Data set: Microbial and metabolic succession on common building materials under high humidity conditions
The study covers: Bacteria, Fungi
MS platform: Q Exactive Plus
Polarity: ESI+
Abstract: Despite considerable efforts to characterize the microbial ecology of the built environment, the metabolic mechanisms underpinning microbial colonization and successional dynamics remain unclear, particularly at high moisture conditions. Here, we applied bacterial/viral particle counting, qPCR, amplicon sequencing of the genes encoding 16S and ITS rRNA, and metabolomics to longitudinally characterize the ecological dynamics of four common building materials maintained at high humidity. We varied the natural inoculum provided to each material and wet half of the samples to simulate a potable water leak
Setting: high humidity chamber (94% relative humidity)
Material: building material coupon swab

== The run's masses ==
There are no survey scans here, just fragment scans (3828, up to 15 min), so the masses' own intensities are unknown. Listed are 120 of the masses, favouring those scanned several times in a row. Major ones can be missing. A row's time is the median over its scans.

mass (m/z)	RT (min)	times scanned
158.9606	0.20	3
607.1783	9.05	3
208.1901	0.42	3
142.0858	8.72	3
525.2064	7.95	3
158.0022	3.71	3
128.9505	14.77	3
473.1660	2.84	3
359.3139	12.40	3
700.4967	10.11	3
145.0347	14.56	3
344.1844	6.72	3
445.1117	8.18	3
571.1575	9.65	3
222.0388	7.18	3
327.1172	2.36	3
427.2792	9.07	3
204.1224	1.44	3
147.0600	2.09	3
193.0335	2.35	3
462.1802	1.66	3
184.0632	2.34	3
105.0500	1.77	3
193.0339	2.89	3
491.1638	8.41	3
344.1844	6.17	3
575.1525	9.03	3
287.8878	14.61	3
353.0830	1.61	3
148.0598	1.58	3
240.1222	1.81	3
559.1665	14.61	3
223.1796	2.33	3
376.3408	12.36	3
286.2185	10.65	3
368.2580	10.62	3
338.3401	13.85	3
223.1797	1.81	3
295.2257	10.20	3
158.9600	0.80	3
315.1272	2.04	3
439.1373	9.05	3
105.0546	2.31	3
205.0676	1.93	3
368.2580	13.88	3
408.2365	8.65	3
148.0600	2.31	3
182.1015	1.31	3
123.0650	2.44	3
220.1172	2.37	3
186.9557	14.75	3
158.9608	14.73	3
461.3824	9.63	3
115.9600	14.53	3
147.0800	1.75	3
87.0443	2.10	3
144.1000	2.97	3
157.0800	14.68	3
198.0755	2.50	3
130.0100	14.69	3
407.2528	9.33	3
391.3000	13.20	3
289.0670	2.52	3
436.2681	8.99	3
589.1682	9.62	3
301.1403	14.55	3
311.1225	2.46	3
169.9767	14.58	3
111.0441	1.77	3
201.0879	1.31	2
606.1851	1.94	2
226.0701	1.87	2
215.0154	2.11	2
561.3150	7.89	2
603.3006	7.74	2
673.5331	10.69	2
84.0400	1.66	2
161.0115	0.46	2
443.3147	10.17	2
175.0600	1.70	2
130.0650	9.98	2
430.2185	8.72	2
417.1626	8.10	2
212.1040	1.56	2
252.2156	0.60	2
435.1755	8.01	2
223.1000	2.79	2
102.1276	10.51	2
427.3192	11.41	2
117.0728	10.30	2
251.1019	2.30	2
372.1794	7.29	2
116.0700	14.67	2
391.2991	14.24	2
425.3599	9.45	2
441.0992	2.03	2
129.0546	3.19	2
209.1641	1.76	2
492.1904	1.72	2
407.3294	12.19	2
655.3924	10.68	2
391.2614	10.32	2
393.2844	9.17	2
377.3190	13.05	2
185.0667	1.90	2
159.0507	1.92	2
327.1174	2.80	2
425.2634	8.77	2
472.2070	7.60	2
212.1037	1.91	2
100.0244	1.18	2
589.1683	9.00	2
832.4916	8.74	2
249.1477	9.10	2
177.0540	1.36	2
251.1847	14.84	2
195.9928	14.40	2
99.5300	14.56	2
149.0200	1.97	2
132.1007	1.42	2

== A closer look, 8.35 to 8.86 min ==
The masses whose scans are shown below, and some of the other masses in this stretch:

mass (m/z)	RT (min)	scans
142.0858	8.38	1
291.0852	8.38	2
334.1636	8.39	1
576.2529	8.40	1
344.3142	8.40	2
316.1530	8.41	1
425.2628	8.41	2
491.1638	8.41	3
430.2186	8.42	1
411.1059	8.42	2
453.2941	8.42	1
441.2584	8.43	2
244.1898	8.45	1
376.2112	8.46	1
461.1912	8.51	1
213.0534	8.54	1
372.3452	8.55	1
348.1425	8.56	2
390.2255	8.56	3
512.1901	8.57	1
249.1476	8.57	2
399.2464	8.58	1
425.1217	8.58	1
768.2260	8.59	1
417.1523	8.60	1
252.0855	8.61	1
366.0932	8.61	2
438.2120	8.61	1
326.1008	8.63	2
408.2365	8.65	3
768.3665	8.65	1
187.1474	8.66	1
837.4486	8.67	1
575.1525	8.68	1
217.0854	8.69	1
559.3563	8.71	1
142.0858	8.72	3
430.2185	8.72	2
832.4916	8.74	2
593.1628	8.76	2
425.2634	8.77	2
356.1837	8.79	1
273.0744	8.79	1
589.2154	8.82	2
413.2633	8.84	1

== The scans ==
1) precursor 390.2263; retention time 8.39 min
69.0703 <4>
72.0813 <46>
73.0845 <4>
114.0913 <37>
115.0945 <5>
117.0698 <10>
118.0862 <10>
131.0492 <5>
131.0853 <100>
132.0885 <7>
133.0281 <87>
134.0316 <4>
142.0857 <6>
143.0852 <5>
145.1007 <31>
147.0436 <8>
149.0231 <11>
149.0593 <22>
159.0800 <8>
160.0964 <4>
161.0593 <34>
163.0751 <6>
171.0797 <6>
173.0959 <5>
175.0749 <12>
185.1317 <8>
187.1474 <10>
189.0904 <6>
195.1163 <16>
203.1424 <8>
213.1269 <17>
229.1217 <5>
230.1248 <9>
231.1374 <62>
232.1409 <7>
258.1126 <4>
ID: The ion is C22H32NO5+. Confidence 1.00. Class: Naphthofurans.
Assigned peaks:
231.1374 C15H19O2+ (C7H13NO3 lost)
229.1217 C15H17O2+ (C7H15NO3 lost)
213.1269 C15H17O+ (C7H15NO4 lost)
203.1424 C14H19O+ (C8H13NO4 lost)
195.1163 C15H15+ (C7H17NO5 lost)
189.0904 C12H13O2+
187.1474 C14H19+
185.1317 C14H17+
175.0749 C11H11O2+
173.0959 C12H13O+
171.0797 C12H11O+
163.0751 C10H11O2+
161.0593 C10H9O2+
160.0964 C7H14NO3+
159.0800 C11H11O+
149.0593 C9H9O2+
149.0231 C8H5O3+
147.0436 C9H7O2+
145.1007 C11H13+
143.0852 C11H11+
142.0857 C7H12NO2+
133.0281 C8H5O2+
131.0853 C10H11+
131.0492 C9H7O+
118.0862 C5H12NO2+
117.0698 C9H9+
114.0913 C6H12NO+
72.0813 C4H10N+
69.0703 C5H9+

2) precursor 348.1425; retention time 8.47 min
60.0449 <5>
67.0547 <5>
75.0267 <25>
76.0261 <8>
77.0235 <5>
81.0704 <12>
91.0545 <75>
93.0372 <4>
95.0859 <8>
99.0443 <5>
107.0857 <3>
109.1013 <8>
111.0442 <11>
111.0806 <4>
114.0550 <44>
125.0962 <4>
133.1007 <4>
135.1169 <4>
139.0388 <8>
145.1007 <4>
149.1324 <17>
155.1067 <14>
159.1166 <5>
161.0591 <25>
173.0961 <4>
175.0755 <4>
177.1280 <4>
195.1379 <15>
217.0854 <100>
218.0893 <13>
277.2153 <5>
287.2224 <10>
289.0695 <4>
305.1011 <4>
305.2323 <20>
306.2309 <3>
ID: Tentative formulas, best first: C18H22NO6+ 0.65. Assuming C18H22NO6+: peaks explained: 305.1011 C16H17O6+, 289.0695 C15H13O6+, 217.0854 C13H13O3+, 195.1379 C12H19O2+, 175.0755 C11H11O2+, 161.0591 C10H9O2+, 159.1166 C12H15+, 155.1067 C9H15O2+, 149.1324 C11H17+, 139.0388 C7H7O3+, 135.1169 C10H15+, 114.0550 C5H8NO2+, 111.0806 C7H11O+, 111.0442 C6H7O2+, 109.1013 C8H13+, 99.0443 C5H7O2+, 95.0859 C7H11+, 91.0545 C7H7+, 81.0704 C6H9+, 77.0235 C2H5O3+, 67.0547 C5H7+, 60.0449 C2H6NO+.

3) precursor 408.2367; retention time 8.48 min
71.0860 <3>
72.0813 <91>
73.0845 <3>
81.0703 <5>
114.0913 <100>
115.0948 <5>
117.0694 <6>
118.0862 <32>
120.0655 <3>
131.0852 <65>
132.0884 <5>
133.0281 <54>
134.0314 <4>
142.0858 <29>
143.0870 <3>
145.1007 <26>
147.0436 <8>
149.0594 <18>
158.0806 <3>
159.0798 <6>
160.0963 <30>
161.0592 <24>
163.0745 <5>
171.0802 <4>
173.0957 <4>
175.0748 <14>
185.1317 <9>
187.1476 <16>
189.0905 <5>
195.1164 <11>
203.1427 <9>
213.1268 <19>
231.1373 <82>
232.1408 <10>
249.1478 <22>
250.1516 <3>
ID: Ion C22H34NO6+, likely [M+H]+ of C22H33NO6; structure open. Confidence 0.95. Class: Naphthofurans.
Assigned peaks:
249.1478 C15H21O3+ (C7H13NO3 lost)
231.1373 C15H19O2+ (C7H15NO4 lost)
213.1268 C15H17O+ (C7H17NO5 lost)
203.1427 C14H19O+
195.1164 C15H15+
189.0905 C12H13O2+
187.1476 C14H19+
185.1317 C14H17+
175.0748 C11H11O2+
173.0957 C12H13O+
163.0745 C10H11O2+
161.0592 C10H9O2+
160.0963 C7H14NO3+
159.0798 C11H11O+
149.0594 C9H9O2+
147.0436 C9H7O2+
145.1007 C11H13+
142.0858 C7H12NO2+
133.0281 C8H5O2+
131.0852 C10H11+
118.0862 C5H12NO2+
117.0694 C9H9+
114.0913 C6H12NO+
81.0703 C6H9+
72.0813 C4H10N+
Chance of each structure for C22H33NO6 [M+H]+:
Berkedrimane B, CC(=O)NC(C(=O)OC1CCC(C)(C)C2CC=C3C(=O)OCC3(O)C12C)C(C)C (0.19)
Minioluteumide E, CC(=O)NC(C(=O)OC1CC2C(C)(C)CCC(O)C2(C)C2=C1C(=O)OC2)C(C)C (0.03)
other (0.78)

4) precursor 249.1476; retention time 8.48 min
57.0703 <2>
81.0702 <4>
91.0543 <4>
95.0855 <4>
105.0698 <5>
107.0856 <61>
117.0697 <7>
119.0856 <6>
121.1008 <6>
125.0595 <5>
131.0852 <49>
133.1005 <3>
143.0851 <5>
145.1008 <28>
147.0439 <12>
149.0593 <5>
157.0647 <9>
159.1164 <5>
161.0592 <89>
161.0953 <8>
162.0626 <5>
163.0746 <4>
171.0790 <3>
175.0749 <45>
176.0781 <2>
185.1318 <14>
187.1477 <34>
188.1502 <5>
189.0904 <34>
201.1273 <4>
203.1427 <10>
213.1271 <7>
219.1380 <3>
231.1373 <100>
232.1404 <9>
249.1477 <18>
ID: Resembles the [M+H]+ spectrum of 9a-hydroxy-3,4a,5-trimethyl-5,6,7,8,8a,9-hexahydro-4H-benzo[f][1]benzofuran-2-one (CC1=C2CC3(C)C(C)CCCC3CC2(O)OC1=O, m/z 251.1642); the precursor differs by -H2. (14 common, 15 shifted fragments) Ion C15H21O3+, neutral C15H20O3. Treat the relationship as a lead only.
Assigned peaks:
249.1477 C15H21O3+ precursor
231.1373 C15H19O2+ (H2O lost)
213.1271 C15H17O+ (2 H2O lost)
203.1427 C14H19O+ (CH2O2 lost)
189.0904 C12H13O2+ (C3H8O lost)
187.1477 C14H19+ (CH2O3 lost)
185.1318 C14H17+ (CH2O2 + H2O lost)
175.0749 C11H11O2+ (C4H10O lost)
163.0746 C10H11O2+ (C5H10O lost)
161.0592 C10H9O2+ (C5H12O lost)
159.1164 C12H15+ (C3H6O3 lost)
149.0593 C9H9O2+ (C6H12O lost)
147.0439 C9H7O2+ (C6H14O lost)
145.1008 C11H13+ (C4H8O3 lost)
143.0851 C11H11+ (C4H10O3 lost)
133.1005 C10H13+ (C5H8O3 lost)
131.0852 C10H11+ (C5H10O3 lost)
121.1008 C9H13+ (C6H8O3 lost)
119.0856 C9H11+ (C6H10O3 lost)
117.0697 C9H9+ (C6H12O3 lost)
107.0856 C8H11+ (C7H10O3 lost)
105.0698 C8H9+ (C7H12O3 lost)
95.0855 C7H11+ (C8H10O3 lost)
91.0543 C7H7+ (C8H14O3 lost)
81.0702 C6H9+ (C9H12O3 lost)

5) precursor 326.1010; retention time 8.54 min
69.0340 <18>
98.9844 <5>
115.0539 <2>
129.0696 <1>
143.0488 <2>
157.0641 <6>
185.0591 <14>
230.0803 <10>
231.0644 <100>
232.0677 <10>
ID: Ion formula probably C18H16NO5+. Confidence 0.66.
Assigned peaks:
231.0644 C13H11O4+ (C5H5NO lost)
230.0803 C13H12NO3+ (C5H4O2 lost)
185.0591 C12H9O2+ (C6H7NO3 lost)
157.0641 C11H9O+ (C7H7NO4 lost)
69.0340 C4H5O+
Chance of each structure:
Pestalamide A, CC(CC(=O)NC(=O)c1coc(Cc2ccccc2)cc1=O)C(=O)O as [M+H-H2O]+ (0.12)
O=C1CCC(O)=C1NC(=O)c1coc(Cc2ccccc2)cc1=O as [M+H]+ (in silico) (0.07)
other (0.81)

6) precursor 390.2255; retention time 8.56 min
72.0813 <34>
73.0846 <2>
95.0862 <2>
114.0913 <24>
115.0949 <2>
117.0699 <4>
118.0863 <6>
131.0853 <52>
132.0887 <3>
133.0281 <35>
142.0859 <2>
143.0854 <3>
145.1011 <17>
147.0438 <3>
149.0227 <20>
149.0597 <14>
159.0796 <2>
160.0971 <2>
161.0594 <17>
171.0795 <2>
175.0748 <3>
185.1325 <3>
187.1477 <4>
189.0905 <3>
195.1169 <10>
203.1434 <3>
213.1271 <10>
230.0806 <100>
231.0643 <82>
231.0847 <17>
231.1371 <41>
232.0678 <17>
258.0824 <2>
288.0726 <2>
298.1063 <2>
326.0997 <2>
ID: The ion is C22H32NO5+. Confidence 1.00. Class: Naphthofurans.
Assigned peaks:
231.1371 C15H19O2+ (C7H13NO3 lost)
231.0643 C13H11O4+ (C9H21NO lost)
230.0806 C13H12NO3+ (C9H20O2 lost)
213.1271 C15H17O+ (C7H15NO4 lost)
195.1169 C15H15+ (C7H17NO5 lost)
161.0594 C10H9O2+
149.0597 C9H9O2+
149.0227 C8H5O3+
145.1011 C11H13+
133.0281 C8H5O2+
131.0853 C10H11+
118.0863 C5H12NO2+
114.0913 C6H12NO+
72.0813 C4H10N+

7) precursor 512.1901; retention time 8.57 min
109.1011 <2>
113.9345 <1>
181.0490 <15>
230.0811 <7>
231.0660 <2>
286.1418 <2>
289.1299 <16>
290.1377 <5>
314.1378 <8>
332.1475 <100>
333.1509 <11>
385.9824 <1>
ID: Tentative formulas, best first: C27H30NO9+ 0.86; C28H34NO4S2+ 0.08. Assuming C27H30NO9+: fragment formulas: 332.1475 C18H22NO5+, 314.1378 C18H20NO4+, 290.1377 C16H20NO4+, 230.0811 C13H12NO3+, 181.0490 C9H9O4+.

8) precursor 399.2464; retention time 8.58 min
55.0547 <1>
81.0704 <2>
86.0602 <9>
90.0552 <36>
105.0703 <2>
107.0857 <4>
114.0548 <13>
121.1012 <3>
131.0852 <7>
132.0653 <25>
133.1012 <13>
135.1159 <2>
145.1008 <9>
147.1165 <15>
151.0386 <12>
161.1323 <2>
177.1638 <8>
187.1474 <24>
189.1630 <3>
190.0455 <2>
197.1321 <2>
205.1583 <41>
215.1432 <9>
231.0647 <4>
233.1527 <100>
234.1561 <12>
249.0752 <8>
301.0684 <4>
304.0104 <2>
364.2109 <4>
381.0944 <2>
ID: Ion C20H35N2O6+, likely [M+NH4]+ of C20H31NO6; structure open. Confidence 0.76.
Assigned peaks:
364.2109 C20H30NO5+ (H2O + NH3 lost)
233.1527 C15H21O2+ (C5H14N2O4 lost)
215.1432 C15H19O+
205.1583 C14H21O+ (C6H14N2O5 lost)
187.1474 C14H19+
177.1638 C13H21+
151.0386 C8H7O3+
147.1165 C11H15+
145.1008 C11H13+
133.1012 C10H13+
132.0653 C5H10NO3+
131.0852 C10H11+
114.0548 C5H8NO2+
90.0552 C3H8NO2+
86.0602 C4H8NO+

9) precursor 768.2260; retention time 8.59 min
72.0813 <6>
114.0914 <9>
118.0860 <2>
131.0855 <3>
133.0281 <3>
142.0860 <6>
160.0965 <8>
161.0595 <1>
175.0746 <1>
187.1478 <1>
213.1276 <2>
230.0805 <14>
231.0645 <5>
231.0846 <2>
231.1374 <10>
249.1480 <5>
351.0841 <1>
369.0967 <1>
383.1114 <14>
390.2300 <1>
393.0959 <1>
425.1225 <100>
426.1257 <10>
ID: Small ions: 114.0914 C6H12NO+, 72.0813 C4H10N+.

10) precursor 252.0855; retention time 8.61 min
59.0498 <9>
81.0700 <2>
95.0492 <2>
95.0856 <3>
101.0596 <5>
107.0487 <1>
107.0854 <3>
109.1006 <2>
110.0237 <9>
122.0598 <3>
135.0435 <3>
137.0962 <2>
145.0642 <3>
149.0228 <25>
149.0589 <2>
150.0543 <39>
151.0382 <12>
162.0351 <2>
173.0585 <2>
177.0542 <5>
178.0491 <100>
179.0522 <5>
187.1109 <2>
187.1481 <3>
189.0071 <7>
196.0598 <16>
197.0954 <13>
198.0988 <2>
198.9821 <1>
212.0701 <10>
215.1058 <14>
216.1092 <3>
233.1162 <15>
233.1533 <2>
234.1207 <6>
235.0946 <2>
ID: Ion C12H14NO5+, likely [M+H]+ of C12H13NO5; structure open. Confidence 0.84.
Assigned peaks:
196.0598 C9H10NO4+ (C3H4O lost)
178.0491 C9H8NO3+ (C3H6O2 lost)
177.0542 C10H9O3+ (C2H5NO2 lost)
151.0382 C8H7O3+ (C4H7NO2 lost)
150.0543 C8H8NO2+ (C4H6O3 lost)
149.0228 C8H5O3+ (C4H9NO2 lost)
110.0237 C5H4NO2+ (C7H10O3 lost)
101.0596 C5H9O2+ (C7H5NO3 lost)
59.0498 C3H7O+ (C9H7NO4 lost)

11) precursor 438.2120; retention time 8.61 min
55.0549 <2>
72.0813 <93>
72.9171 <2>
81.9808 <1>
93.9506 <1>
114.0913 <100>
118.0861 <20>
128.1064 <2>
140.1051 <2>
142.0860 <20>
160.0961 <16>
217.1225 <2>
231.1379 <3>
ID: Tentative formulas, best first: C22H32NO8+ 0.35. Small ions: 118.0861 C5H12NO2+, 114.0913 C6H12NO+, 72.0813 C4H10N+.

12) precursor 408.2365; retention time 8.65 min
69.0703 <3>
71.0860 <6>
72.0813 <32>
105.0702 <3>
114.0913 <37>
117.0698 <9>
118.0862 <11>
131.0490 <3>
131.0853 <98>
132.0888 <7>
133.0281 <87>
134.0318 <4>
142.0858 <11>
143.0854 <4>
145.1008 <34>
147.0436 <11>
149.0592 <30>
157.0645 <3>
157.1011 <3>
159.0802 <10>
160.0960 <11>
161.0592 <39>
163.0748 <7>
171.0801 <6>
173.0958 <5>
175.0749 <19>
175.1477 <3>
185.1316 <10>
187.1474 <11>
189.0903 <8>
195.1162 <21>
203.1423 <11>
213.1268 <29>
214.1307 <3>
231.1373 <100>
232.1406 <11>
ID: Ion C22H34NO6+, likely [M+H]+ of C22H33NO6; structure open. Confidence 0.98. Class: Naphthofurans.
Assigned peaks:
231.1373 C15H19O2+ (C7H15NO4 lost)
213.1268 C15H17O+ (C7H17NO5 lost)
203.1423 C14H19O+
195.1162 C15H15+
189.0903 C12H13O2+
187.1474 C14H19+
185.1316 C14H17+
175.0749 C11H11O2+
173.0958 C12H13O+
171.0801 C12H11O+
163.0748 C10H11O2+
161.0592 C10H9O2+
160.0960 C7H14NO3+
159.0802 C11H11O+
149.0592 C9H9O2+
147.0436 C9H7O2+
145.1008 C11H13+
142.0858 C7H12NO2+
133.0281 C8H5O2+
131.0853 C10H11+
118.0862 C5H12NO2+
117.0698 C9H9+
114.0913 C6H12NO+
72.0813 C4H10N+
71.0860 C5H11+
Chance of each structure for C22H33NO6 [M+H]+:
Berkedrimane B, CC(=O)NC(C(=O)OC1CCC(C)(C)C2CC=C3C(=O)OCC3(O)C12C)C(C)C (0.46)
Minioluteumide D, CC(=O)NC(C(=O)OC1CCC(C)(C)C2CC(O)C3=C(COC3=O)C12C)C(C)C (0.08)
other (0.46)

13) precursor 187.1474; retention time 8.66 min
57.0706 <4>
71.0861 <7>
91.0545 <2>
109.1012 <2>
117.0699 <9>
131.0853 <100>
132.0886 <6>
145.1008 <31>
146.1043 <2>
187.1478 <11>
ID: The ion is C14H19+. Confidence 0.99.
Assigned peaks:
187.1478 C14H19+ precursor
145.1008 C11H13+ (C3H6 lost)
131.0853 C10H11+ (C4H8 lost)
117.0699 C9H9+ (C5H10 lost)
71.0861 C5H11+ (C9H8 lost)

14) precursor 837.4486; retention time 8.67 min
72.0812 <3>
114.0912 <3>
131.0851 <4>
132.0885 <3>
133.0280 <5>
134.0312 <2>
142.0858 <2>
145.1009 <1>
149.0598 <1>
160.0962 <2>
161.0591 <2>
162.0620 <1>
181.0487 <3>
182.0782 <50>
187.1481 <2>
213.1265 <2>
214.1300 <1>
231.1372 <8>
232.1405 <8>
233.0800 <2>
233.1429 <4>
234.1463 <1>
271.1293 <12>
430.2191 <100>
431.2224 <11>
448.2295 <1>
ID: Comes out with scan 3, and the two masses fit one molecule, C22H33NO6, as [M+H]+ there and [2M+Na]+ here. Tentatively Berkedrimane B, CC(=O)NC(C(=O)OC1CCC(C)(C)C2CC=C3C(=O)OCC3(O)C12C)C(C)C or a related isomer (C22H33NO6, [2M+Na]+). Another ion of the same compound would help confirm this. Confidence 0.63.
Assigned peaks:
430.2191 C22H33NNaO6+
231.1372 C15H19O2+
182.0782 C7H13NNaO3+
133.0280 C8H5O2+
131.0851 C10H11+

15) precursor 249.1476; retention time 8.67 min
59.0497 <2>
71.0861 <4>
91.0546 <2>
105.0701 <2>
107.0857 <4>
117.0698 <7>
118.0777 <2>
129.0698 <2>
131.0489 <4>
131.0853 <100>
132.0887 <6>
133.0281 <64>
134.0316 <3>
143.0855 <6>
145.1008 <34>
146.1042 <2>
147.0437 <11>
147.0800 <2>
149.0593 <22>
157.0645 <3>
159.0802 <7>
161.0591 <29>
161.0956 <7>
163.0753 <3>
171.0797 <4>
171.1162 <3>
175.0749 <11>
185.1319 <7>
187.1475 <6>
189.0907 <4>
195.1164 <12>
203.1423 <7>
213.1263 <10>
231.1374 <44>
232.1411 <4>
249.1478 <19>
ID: The ion is C15H21O3+. May be an in-source fragment. Confidence 1.00.
Assigned peaks:
249.1478 C15H21O3+ precursor
231.1374 C15H19O2+ (H2O lost)
213.1263 C15H17O+ (2 H2O lost)
203.1423 C14H19O+ (CH2O2 lost)
195.1164 C15H15+ (3 H2O lost)
189.0907 C12H13O2+ (C3H8O lost)
187.1475 C14H19+ (CH2O3 lost)
185.1319 C14H17+ (CH2O2 + H2O lost)
175.0749 C11H11O2+ (C4H10O lost)
171.0797 C12H11O+
161.0956 C11H13O+ (C4H8O2 lost)
161.0591 C10H9O2+ (C5H12O lost)
159.0802 C11H11O+ (C4H10O2 lost)
149.0593 C9H9O2+ (C6H12O lost)
147.0437 C9H7O2+ (C6H14O lost)
145.1008 C11H13+ (C4H8O3 lost)
143.0855 C11H11+ (C4H10O3 lost)
133.0281 C8H5O2+ (C7H16O lost)
131.0853 C10H11+ (C5H10O3 lost)
117.0698 C9H9+ (C6H12O3 lost)
71.0861 C5H11+ (C10H10O3 lost)

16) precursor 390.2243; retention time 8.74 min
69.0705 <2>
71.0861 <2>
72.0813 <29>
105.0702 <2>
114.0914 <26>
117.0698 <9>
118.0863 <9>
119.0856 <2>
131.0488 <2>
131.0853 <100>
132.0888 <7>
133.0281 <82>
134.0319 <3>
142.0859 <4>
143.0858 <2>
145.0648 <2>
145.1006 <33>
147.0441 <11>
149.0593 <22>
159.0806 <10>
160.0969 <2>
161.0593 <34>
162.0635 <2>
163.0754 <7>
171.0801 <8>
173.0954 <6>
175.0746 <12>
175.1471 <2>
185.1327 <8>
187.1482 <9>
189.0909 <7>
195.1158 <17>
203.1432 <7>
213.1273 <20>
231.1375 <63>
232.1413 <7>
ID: The ion is C22H32NO5+. Confidence 1.00. Class: Naphthofurans.
Assigned peaks:
231.1375 C15H19O2+ (C7H13NO3 lost)
213.1273 C15H17O+ (C7H15NO4 lost)
203.1432 C14H19O+ (C8H13NO4 lost)
195.1158 C15H15+ (C7H17NO5 lost)
189.0909 C12H13O2+
187.1482 C14H19+
185.1327 C14H17+
175.0746 C11H11O2+
173.0954 C12H13O+
171.0801 C12H11O+
163.0754 C10H11O2+
161.0593 C10H9O2+
159.0806 C11H11O+
149.0593 C9H9O2+
147.0441 C9H7O2+
145.1006 C11H13+
133.0281 C8H5O2+
131.0853 C10H11+
118.0863 C5H12NO2+
117.0698 C9H9+
114.0914 C6H12NO+
72.0813 C4H10N+

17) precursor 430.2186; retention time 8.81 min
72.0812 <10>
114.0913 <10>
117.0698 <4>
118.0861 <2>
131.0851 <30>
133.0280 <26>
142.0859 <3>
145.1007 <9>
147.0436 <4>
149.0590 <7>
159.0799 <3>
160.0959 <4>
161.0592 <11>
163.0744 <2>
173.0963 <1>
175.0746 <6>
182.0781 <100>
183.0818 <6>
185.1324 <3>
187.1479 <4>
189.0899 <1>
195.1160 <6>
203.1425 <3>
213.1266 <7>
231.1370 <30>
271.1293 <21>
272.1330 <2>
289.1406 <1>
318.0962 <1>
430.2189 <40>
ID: Appears at about the same time as scan 14, and the two masses fit one molecule, C22H33NO6, as [2M+Na]+ there and [M+Na]+ here. Tentatively Berkedrimane B, CC(=O)NC(C(=O)OC1CCC(C)(C)C2CC=C3C(=O)OCC3(O)C12C)C(C)C or a related isomer (C22H33NO6, [M+Na]+). Confidence 0.61.
Assigned peaks:
430.2189 C22H33NNaO6+ precursor
271.1293 C15H20NaO3+ (C7H13NO3 lost)
231.1370 C15H19O2+ (C7H14NNaO4 lost)
213.1266 C15H17O+
195.1160 C15H15+
187.1479 C14H19+
182.0781 C7H13NNaO3+
175.0746 C11H11O2+
161.0592 C10H9O2+
160.0959 C7H14NO3+
149.0590 C9H9O2+
145.1007 C11H13+
133.0280 C8H5O2+
131.0851 C10H11+
114.0913 C6H12NO+
72.0812 C4H10N+
Chance of each structure for C22H33NO6 [M+Na]+:
Berkedrimane B, CC(=O)NC(C(=O)OC1CCC(C)(C)C2CC=C3C(=O)OCC3(O)C12C)C(C)C (0.48)
Minioluteumide E, CC(=O)NC(C(=O)OC1CC2C(C)(C)CCC(O)C2(C)C2=C1C(=O)OC2)C(C)C (0.10)
Minioluteumide D, CC(=O)NC(C(=O)OC1CCC(C)(C)C2CC(O)C3=C(COC3=O)C12C)C(C)C (0.05)
other (0.37)

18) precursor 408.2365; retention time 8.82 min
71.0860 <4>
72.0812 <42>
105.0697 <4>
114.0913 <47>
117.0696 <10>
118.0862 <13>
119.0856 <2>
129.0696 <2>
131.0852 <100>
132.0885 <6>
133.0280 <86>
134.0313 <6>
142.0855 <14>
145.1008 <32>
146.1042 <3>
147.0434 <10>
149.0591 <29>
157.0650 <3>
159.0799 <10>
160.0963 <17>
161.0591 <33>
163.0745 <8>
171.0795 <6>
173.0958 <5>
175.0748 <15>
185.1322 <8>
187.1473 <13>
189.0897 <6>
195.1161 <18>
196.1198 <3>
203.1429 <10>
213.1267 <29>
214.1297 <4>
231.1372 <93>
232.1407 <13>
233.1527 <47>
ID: Elutes with scan 14, and together they fit one molecule, C22H33NO6, as [2M+Na]+ there and [M+H]+ here. So this ion is probably C22H34NO6+.
Assigned peaks:
233.1527 C15H21O2+ (C7H13NO4 lost)
231.1372 C15H19O2+ (C7H15NO4 lost)
213.1267 C15H17O+ (C7H17NO5 lost)
203.1429 C14H19O+
195.1161 C15H15+
187.1473 C14H19+
185.1322 C14H17+
175.0748 C11H11O2+
173.0958 C12H13O+
171.0795 C12H11O+
163.0745 C10H11O2+
161.0591 C10H9O2+
160.0963 C7H14NO3+
159.0799 C11H11O+
149.0591 C9H9O2+
147.0434 C9H7O2+
145.1008 C11H13+
142.0855 C7H12NO2+
133.0280 C8H5O2+
131.0852 C10H11+
118.0862 C5H12NO2+
117.0696 C9H9+
114.0913 C6H12NO+
72.0812 C4H10N+

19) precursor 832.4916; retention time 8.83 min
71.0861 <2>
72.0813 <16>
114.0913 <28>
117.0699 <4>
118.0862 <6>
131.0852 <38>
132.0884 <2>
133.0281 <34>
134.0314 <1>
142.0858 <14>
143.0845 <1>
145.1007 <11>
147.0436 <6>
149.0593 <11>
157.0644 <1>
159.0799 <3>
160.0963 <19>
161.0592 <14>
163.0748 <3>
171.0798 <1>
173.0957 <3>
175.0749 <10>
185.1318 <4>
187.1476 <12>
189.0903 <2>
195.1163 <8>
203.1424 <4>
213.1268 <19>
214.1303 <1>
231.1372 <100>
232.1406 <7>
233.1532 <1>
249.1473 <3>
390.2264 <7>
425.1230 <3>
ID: Comes out with scan 14, and the two masses fit one molecule, C22H33NO6, as [2M+Na]+ there and [2M+NH4]+ here. Tentatively Berkedrimane B, CC(=O)NC(C(=O)OC1CCC(C)(C)C2CC=C3C(=O)OCC3(O)C12C)C(C)C or a related isomer (C22H33NO6, [2M+NH4]+). Another ion of the same compound would help confirm this. Confidence 0.63.
Assigned peaks:
390.2264 C22H32NO5+
231.1372 C15H19O2+
213.1268 C15H17O+
203.1424 C14H19O+
195.1163 C15H15+
187.1476 C14H19+
175.0749 C11H11O2+
161.0592 C10H9O2+
160.0963 C7H14NO3+
149.0593 C9H9O2+
147.0436 C9H7O2+
145.1007 C11H13+
142.0858 C7H12NO2+
133.0281 C8H5O2+
131.0852 C10H11+
118.0862 C5H12NO2+
114.0913 C6H12NO+
72.0813 C4H10N+

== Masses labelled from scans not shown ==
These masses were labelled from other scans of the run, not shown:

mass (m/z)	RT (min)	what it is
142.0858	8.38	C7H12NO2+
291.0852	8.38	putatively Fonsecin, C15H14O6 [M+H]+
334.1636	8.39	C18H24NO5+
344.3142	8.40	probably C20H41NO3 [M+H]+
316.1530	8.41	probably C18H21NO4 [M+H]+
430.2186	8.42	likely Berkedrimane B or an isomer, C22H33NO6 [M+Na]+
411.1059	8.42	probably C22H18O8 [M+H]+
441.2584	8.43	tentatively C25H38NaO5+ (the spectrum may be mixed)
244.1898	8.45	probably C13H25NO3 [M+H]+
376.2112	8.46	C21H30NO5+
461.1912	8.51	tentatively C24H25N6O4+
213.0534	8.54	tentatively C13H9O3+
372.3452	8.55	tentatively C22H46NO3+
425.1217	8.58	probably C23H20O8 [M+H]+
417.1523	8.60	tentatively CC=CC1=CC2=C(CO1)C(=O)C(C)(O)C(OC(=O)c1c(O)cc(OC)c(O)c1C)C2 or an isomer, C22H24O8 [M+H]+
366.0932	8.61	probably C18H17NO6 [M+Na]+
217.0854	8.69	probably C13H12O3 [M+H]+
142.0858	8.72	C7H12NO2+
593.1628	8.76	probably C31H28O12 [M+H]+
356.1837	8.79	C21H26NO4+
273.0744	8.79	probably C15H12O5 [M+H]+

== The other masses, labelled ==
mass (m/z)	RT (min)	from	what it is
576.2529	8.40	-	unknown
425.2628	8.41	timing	probably [M+NH4]+ of the molecule that gives 430.2186 (likely Berkedrimane B or an isomer)
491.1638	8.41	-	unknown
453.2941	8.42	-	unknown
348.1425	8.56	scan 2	unknown
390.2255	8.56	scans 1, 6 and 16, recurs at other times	C22H32NO5+ (perhaps background, or a peak's tail)
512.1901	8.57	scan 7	unknown
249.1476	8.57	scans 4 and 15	probably C15H20O3 [M+H]+
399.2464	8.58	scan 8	probably C20H31NO6 [M+NH4]+
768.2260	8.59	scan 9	unknown
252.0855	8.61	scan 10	probably C12H13NO5 [M+H]+
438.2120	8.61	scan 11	unknown
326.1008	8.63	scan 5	tentatively C18H16NO5+
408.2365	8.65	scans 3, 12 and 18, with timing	probably [M+H]+ of the molecule that gives 430.2185 (tentatively Berkedrimane B or an isomer)
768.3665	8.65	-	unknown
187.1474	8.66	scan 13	C14H19+
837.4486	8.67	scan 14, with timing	probably [2M+Na]+ of the molecule that gives 430.2185 (tentatively Berkedrimane B or an isomer)
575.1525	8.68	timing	probably [M+H-H2O]+ of the molecule that gives 593.1628 (C31H28O12)
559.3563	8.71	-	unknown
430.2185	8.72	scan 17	tentatively Berkedrimane B or an isomer, C22H33NO6 [M+Na]+
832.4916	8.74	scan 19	tentatively Berkedrimane B or an isomer, C22H33NO6 [2M+NH4]+
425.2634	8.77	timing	probably [M+NH4]+ of the molecule that gives 430.2185 (tentatively Berkedrimane B or an isomer)
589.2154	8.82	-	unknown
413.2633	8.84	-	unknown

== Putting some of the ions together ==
- At 8.42 min, 2 masses probably come from one molecule, likely Berkedrimane B or an isomer (C22H33NO6): 430.2186 [M+Na]+ and 425.2628 [M+NH4]+.
- At 8.72 min, 4 masses probably come from one molecule, tentatively Berkedrimane B or an isomer (C22H33NO6): 430.2185 [M+Na]+, 408.2365 [M+H]+, 425.2634 [M+NH4]+ and 837.4486 [2M+Na]+.
- At 8.76 min, 2 masses probably come from one molecule, C31H28O12: 593.1628 [M+H]+ and 575.1525 [M+H-H2O]+.